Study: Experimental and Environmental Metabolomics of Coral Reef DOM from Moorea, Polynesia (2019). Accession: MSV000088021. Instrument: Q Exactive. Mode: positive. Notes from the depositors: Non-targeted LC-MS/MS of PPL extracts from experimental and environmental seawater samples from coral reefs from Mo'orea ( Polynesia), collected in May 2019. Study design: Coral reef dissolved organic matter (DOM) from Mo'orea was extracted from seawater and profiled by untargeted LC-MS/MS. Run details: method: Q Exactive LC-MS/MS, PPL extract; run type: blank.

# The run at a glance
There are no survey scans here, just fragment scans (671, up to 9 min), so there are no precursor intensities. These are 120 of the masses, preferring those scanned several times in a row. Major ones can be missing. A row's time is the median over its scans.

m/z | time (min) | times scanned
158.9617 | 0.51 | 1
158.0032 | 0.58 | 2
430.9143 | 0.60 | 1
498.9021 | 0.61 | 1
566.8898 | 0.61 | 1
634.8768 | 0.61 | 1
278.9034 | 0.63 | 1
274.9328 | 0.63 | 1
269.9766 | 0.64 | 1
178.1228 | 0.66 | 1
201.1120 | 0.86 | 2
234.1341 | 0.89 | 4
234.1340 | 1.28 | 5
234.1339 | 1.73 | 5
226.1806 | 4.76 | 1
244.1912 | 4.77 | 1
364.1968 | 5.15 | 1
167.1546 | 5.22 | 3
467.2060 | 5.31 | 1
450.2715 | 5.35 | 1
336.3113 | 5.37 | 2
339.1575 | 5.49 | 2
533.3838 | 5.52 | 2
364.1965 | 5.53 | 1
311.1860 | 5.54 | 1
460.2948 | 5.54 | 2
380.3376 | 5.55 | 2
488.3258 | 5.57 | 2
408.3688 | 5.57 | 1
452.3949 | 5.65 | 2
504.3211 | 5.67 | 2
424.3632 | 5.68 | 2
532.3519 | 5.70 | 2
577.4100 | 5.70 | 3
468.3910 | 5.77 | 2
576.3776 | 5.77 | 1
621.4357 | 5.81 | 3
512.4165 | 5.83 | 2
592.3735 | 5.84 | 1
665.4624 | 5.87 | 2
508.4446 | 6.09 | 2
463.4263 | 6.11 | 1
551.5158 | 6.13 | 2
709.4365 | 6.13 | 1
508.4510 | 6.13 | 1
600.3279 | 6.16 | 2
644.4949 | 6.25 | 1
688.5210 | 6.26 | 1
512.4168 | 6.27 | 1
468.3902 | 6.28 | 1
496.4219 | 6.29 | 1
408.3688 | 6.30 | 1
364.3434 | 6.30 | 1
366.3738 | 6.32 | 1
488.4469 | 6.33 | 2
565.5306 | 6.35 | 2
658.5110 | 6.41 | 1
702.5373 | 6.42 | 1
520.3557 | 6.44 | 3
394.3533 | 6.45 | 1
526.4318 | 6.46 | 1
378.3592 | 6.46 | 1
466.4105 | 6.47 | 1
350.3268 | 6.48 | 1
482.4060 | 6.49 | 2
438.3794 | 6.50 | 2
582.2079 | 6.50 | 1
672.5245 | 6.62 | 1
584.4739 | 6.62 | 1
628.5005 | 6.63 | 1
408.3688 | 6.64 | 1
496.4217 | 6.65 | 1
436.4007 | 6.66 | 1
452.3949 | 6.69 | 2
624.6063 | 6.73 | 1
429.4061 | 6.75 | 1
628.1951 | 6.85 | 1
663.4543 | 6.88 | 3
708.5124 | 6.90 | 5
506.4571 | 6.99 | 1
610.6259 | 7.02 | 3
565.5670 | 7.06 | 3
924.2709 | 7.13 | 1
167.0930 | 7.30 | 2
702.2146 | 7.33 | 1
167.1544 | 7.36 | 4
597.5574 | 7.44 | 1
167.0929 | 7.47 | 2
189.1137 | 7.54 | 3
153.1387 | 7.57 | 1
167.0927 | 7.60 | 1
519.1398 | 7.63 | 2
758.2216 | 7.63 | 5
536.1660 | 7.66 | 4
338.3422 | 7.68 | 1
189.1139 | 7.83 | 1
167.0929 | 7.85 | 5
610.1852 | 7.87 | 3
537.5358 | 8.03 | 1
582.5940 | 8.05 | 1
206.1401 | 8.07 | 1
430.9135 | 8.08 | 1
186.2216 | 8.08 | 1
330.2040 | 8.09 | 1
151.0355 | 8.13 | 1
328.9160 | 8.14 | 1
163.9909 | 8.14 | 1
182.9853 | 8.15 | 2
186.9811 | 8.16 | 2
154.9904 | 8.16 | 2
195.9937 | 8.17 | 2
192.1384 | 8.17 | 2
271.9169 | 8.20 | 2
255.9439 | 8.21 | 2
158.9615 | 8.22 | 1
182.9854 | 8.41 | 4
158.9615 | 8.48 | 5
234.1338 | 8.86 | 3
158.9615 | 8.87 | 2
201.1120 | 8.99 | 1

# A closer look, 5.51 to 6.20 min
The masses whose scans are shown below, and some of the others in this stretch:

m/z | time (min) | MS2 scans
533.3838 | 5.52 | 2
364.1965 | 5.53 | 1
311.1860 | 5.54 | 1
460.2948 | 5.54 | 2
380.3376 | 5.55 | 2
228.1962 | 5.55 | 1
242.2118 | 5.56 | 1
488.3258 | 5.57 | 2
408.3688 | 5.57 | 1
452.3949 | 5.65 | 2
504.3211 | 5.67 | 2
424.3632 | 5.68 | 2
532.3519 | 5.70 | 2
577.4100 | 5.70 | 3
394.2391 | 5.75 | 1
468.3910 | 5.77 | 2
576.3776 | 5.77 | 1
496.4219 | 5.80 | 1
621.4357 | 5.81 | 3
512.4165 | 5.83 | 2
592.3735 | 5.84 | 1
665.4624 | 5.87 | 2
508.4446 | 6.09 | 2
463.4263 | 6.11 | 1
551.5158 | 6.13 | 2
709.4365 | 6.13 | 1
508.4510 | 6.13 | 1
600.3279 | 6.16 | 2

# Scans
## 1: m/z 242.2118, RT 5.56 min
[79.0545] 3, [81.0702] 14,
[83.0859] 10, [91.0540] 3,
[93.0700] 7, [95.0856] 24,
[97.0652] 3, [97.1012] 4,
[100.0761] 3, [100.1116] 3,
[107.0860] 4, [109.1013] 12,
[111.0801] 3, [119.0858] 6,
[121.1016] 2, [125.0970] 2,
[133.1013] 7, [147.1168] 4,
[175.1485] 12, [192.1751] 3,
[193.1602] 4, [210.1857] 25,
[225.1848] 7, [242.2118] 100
Tentatively methyl (Z)-13-aminotridec-8-enoate, COC(=O)CCCCCCC=CCCCCN or a related isomer (C14H27NO2, [M+H]+).
Assigned peaks:
242.2118 precursor
225.1848 C14H25O2+ (loss of NH3)
210.1857 C13H24NO+ (loss of CH4O)
193.1602 C13H21O+
192.1751 C13H22N+
175.1485 C13H19+
147.1168 C11H15+
133.1013 C10H13+
125.0970 C8H13O+
121.1016 C9H13+
119.0858 C9H11+
111.0801 C7H11O+
109.1013 C8H13+
107.0860 C8H11+
100.1116 C6H14N+
100.0761 C5H10NO+
97.1012 C7H13+
97.0652 C6H9O+
95.0856 C7H11+
93.0700 C7H9+
91.0540 C7H7+
83.0859 C6H11+
81.0702 C6H9+
79.0545 C6H7+

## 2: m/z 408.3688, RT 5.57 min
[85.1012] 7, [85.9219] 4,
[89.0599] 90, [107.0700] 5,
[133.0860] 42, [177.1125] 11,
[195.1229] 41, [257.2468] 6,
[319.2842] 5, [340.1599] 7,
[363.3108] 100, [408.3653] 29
Tentatively 2-[2-[2-(2-tetradecoxyethoxy)ethoxy]ethoxy]ethanol, CCCCCCCCCCCCCCOCCOCCOCCOCCO or a related isomer (C22H46O5, [M+NH4]+). Class: Organooxygen compounds.
Assigned peaks:
408.3653 precursor
363.3108 C20H43O5+ (loss of C2H7N)
319.2842 C18H39O4+ (loss of C4H11NO)
195.1229 C8H19O5+
107.0700 C4H11O3+
85.1012 C6H13+

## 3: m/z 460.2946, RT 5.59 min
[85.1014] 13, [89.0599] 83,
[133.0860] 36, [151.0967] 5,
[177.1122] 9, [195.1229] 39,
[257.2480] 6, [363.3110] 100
[M+NH4]+ of C20H42O8S; probably CCCCCCCCCCCCOCCOCCOCCOCCOS(=O)(=O)O or a near isomer. Class: Organic sulfuric acids and derivatives.
Assigned peaks:
363.3110 C20H43O5+ (loss of H3NO3S)
257.2480 C16H33O2+
195.1229 C8H19O5+
177.1122 C8H17O4+
151.0967 C6H15O4+
133.0860 C6H13O3+
89.0599 C4H9O2+
85.1014 C6H13+

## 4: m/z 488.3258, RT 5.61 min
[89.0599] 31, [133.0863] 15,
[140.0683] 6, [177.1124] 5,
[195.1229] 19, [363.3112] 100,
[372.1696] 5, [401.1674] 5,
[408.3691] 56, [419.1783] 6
Tentatively CCCCCCCCCCCCCCOCCOCCOCCOCCOS(=O)(=O)O or a related isomer (C22H46O8S, [M+NH4]+). Class: Organic sulfuric acids and derivatives. A better scan would help confirm this.
Assigned peaks:
363.3112 C20H43O5+
195.1229 C8H19O5+
177.1124 C8H17O4+
133.0863 C6H13O3+
89.0599 C4H9O2+

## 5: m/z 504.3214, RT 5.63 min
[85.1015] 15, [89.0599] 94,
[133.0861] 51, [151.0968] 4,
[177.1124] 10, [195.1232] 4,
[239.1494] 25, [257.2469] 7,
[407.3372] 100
[M+NH4]+ of C22H46O9S; probably C12-alkyl-5-ethoxy-sulfate, CCCCCCCCCCCCOCCOCCOCCOCCOCCOS(=O)(=O)O or a near isomer. Class: Organic sulfuric acids and derivatives.
Assigned peaks:
407.3372 C22H47O6+ (loss of H3NO3S)
257.2469 C16H33O2+
239.1494 C10H23O6+
195.1232 C8H19O5+
177.1124 C8H17O4+
151.0968 C6H15O4+
133.0861 C6H13O3+
89.0599 C4H9O2+
85.1015 C6H13+

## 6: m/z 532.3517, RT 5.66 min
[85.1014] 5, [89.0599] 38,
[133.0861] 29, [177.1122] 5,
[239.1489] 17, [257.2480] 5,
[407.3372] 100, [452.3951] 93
Tentatively CCCCCCCCCCCCCCOCCOCCOCCOCCOCCOS(=O)(=O)O or a related isomer (C24H50O9S, [M+NH4]+). Class: Organic sulfuric acids and derivatives. A better scan would help confirm this.
Assigned peaks:
407.3372 C22H47O6+
257.2480 C16H33O2+
177.1122 C8H17O4+
133.0861 C6H13O3+
89.0599 C4H9O2+
85.1014 C6H13+

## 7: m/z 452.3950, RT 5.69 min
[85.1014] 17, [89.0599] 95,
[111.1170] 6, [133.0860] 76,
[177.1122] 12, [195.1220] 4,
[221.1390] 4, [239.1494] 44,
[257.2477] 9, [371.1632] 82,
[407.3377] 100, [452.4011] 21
Tentatively CCCCCCCCCCCCCCOCCOCCOCCOCCOCCO or a related isomer (C24H50O6, [M+NH4]+). Class: Organooxygen compounds.
Assigned peaks:
407.3377 C22H47O6+ (loss of C2H7N)
239.1494 C10H23O6+
195.1220 C8H19O5+
111.1170 C8H15+
85.1014 C6H13+

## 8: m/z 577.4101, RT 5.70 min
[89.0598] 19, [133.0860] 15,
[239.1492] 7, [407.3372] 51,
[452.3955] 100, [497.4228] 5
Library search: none. Ranked ion formulas (unconfirmed): C32H58NaO7+, score 0.23. Small ions: 89.0598 C4H9O2+. Often a marker: 89.0598 (polyethylene glycol unit); isomers are possible.

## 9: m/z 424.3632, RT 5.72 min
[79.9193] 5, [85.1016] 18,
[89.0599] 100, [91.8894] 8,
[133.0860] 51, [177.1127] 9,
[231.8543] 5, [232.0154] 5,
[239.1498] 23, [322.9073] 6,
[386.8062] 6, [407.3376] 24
[M+NH4]+ of C22H46O6; probably Laureth-5, CCCCCCCCCCCCOCCOCCOCCOCCOCCO or a near isomer. Class: Organooxygen compounds.
Assigned peaks:
407.3376 C22H47O6+ (loss of NH3)
239.1498 C10H23O6+
85.1016 C6H13+

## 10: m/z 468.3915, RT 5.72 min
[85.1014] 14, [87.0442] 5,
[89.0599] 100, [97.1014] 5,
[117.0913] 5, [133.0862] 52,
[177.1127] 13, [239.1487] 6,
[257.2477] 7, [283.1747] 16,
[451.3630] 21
C24H54NO7+; most likely C24H50O7 as [M+NH4]+. No structure assigned. Class: Organooxygen compounds.
Assigned peaks:
451.3630 C24H51O7+ (loss of NH3)
283.1747 C12H27O7+
257.2477 C16H33O2+
239.1487 C10H23O6+
117.0913 C6H13O2+
97.1014 C7H13+
87.0442 C4H7O2+
85.1014 C6H13+
Possible structures for C24H50O7 [M+NH4]+ (probability):
Hexaethylene glycol monododecyl ether, CCCCCCCCCCCCOCCOCCOCCOCCOCCOCCO: 0.38
CCCCCCCCCCC(C)OCCOCCOCCOCCOCCOCCO (in silico): 0.05
something else: 0.57

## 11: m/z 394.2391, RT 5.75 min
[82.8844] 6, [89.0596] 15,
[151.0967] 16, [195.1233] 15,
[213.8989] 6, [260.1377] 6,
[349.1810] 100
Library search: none. Formula: undetermined. Precursor loses C2H7N to 349.1810. Small ions: 89.0596 C4H9O2+. Often a marker: 89.0596 (polyethylene glycol unit); isomers are possible.

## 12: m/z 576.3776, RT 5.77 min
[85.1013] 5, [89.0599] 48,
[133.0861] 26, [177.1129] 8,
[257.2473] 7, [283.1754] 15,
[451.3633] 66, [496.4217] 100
C26H58NO10S+; most likely C26H54O10S as [M+NH4]+. No structure assigned. Class: Organic sulfuric acids and derivatives. A better scan would help confirm this.
Assigned peaks:
451.3633 C24H51O7+
257.2473 C16H33O2+
177.1129 C8H17O4+
133.0861 C6H13O3+
89.0599 C4H9O2+
85.1013 C6H13+
Possible structures for C26H54O10S [M+NH4]+ (probability):
CCCCCCCCCCCCCCOCCOCCOCCOCCOCCOCCOS(=O)(=O)O: 0.43
something else: 0.57

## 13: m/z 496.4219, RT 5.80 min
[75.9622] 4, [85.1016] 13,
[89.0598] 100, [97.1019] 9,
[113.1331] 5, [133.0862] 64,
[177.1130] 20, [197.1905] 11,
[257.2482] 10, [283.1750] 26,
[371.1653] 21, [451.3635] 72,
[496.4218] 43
Tentatively 3,6,9,12,15,18-Hexaoxadotriacontan-1-ol, CCCCCCCCCCCCCCOCCOCCOCCOCCOCCOCCO or a related isomer (C26H54O7, [M+NH4]+). Class: Organooxygen compounds.
Assigned peaks:
496.4218 precursor
451.3635 C24H51O7+ (loss of C2H7N)
283.1750 C12H27O7+
257.2482 C16H33O2+
197.1905 C13H25O+
113.1331 C8H17+
97.1019 C7H13+
85.1016 C6H13+

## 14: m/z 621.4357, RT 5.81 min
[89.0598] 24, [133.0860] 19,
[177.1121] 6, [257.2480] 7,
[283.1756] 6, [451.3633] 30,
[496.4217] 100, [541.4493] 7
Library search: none. Ranked ion formulas (unconfirmed): C34H62NaO8+, score 0.13. Small ions: 89.0598 C4H9O2+. Often a marker: 89.0598 (polyethylene glycol unit); isomers are possible.

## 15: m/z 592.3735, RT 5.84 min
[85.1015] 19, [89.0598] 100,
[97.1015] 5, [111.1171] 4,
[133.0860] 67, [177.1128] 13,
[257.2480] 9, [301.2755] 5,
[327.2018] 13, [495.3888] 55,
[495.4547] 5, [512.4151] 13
Tentatively CCCCCCCCCCCCOCCOCCOCCOCCOCCOCCOCCOS(=O)(=O)O or a related isomer (C26H54O11S, [M+NH4]+). Class: Organic sulfuric acids and derivatives.
Assigned peaks:
495.3888 C26H55O8+ (loss of H3NO3S)
327.2018 C14H31O8+
301.2755 C18H37O3+
257.2480 C16H33O2+
177.1128 C8H17O4+
133.0860 C6H13O3+
111.1171 C8H15+
97.1015 C7H13+
89.0598 C4H9O2+
85.1015 C6H13+

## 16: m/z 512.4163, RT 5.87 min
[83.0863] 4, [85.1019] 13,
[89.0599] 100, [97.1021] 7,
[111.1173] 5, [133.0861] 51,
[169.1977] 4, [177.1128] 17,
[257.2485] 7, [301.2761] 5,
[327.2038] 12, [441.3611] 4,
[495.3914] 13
Tentatively Dodecylheptaglycol, CCCCCCCCCCCCOCCOCCOCCOCCOCCOCCOCCO or a related isomer (C26H54O8, [M+NH4]+). Class: Organooxygen compounds.
Assigned peaks:
495.3914 C26H55O8+ (loss of NH3)
441.3611 C26H49O5+
327.2038 C14H31O8+
257.2485 C16H33O2+
177.1128 C8H17O4+
133.0861 C6H13O3+
111.1173 C8H15+
97.1021 C7H13+
89.0599 C4H9O2+
85.1019 C6H13+
83.0863 C6H11+

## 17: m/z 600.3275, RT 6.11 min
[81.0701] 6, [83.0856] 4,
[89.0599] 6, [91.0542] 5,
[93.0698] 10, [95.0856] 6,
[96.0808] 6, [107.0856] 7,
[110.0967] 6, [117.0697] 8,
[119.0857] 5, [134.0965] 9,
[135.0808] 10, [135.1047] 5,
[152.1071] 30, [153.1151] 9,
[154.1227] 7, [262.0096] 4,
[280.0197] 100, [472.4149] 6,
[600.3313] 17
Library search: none. Formula: undetermined. Small ions: 134.0965 C9H12N+, 110.0967 C7H12N+, 107.0856 C8H11+, 96.0808 C6H10N+, 95.0856 C7H11+, 91.0542 C7H7+, 89.0599 C4H9O2+, 81.0701 C6H9+.

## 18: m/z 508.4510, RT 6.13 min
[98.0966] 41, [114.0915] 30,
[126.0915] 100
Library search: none. Ranked ion formulas (unconfirmed): C35H58NO+, score 0.66; C28H63NO4P+, score 0.10. If right, neutral C35H57NO, [M+H]+. Assuming C35H58NO+: assigned ions: 126.0915 C7H12NO+, 114.0915 C6H12NO+, 98.0966 C6H12N+.

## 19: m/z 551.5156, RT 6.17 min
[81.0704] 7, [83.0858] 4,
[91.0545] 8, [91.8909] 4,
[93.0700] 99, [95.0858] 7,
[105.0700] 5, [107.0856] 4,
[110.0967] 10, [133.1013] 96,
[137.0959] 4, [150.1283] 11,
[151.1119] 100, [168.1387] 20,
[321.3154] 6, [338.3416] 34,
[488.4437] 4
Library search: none. Ranked ion formulas (unconfirmed): C34H67N2O3+, score 0.46. Small ions: 150.1283 C10H16N+, 133.1013 C10H13+, 110.0967 C7H12N+, 95.0858 C7H11+, 93.0700 C7H9+, 91.0545 C7H7+, 81.0704 C6H9+.

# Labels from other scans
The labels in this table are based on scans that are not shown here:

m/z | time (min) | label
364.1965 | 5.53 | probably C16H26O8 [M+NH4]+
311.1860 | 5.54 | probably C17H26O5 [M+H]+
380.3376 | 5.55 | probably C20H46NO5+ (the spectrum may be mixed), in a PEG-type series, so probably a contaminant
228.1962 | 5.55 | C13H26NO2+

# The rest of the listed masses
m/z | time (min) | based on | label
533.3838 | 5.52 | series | probably an ethoxylated polymer, in a series 44.026 Da apart in neutral mass
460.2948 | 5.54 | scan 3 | likely CCCCCCCCCCCCOCCOCCOCCOCCOS(=O)(=O)O or an isomer, C20H42O8S [M+NH4]+, usually a lab contaminant
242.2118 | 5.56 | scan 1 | tentatively methyl (Z)-13-aminotridec-8-enoate or an isomer, C14H27NO2 [M+H]+
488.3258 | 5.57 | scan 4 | tentatively CCCCCCCCCCCCCCOCCOCCOCCOCCOS(=O)(=O)O or an isomer, C22H46O8S [M+NH4]+, usually a lab contaminant
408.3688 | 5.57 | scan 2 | tentatively 2-[2-[2-(2-tetradecoxyethoxy)ethoxy]ethoxy]ethanol or an isomer, C22H46O5 [M+NH4]+, usually a lab contaminant
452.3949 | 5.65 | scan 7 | tentatively CCCCCCCCCCCCCCOCCOCCOCCOCCOCCO or an isomer, C24H50O6 [M+NH4]+, usually a lab contaminant
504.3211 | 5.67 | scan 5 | likely C12-alkyl-5-ethoxy-sulfate or an isomer, C22H46O9S [M+NH4]+, usually a lab contaminant
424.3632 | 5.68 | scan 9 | likely Laureth-5 or an isomer, C22H46O6 [M+NH4]+, usually a lab contaminant
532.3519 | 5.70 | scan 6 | tentatively CCCCCCCCCCCCCCOCCOCCOCCOCCOCCOS(=O)(=O)O or an isomer, C24H50O9S [M+NH4]+, usually a lab contaminant
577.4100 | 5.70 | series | probably an ethoxylated polymer, in a series 44.026 Da apart in neutral mass
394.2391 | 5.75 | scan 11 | no label
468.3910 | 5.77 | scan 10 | probably C24H50O7 [M+NH4]+, in a PEG-type series, so probably a contaminant
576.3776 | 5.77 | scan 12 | probably C26H54O10S [M+NH4]+
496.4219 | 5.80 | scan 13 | tentatively 3,6,9,12,15,18-Hexaoxadotriacontan-1-ol or an isomer, C26H54O7 [M+NH4]+, usually a lab contaminant
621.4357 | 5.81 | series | probably an ethoxylated polymer, in a series 44.026 Da apart in neutral mass
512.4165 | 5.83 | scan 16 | tentatively Dodecylheptaglycol or an isomer, C26H54O8 [M+NH4]+, usually a lab contaminant
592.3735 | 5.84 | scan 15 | tentatively CCCCCCCCCCCCOCCOCCOCCOCCOCCOCCOCCOS(=O)(=O)O or an isomer, C26H54O11S [M+NH4]+, usually a lab contaminant
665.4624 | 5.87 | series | probably an ethoxylated polymer, in a series 44.026 Da apart in neutral mass
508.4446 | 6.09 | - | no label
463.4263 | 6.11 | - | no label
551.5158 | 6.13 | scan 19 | no label
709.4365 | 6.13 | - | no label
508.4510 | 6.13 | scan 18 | no label
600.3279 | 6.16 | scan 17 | no label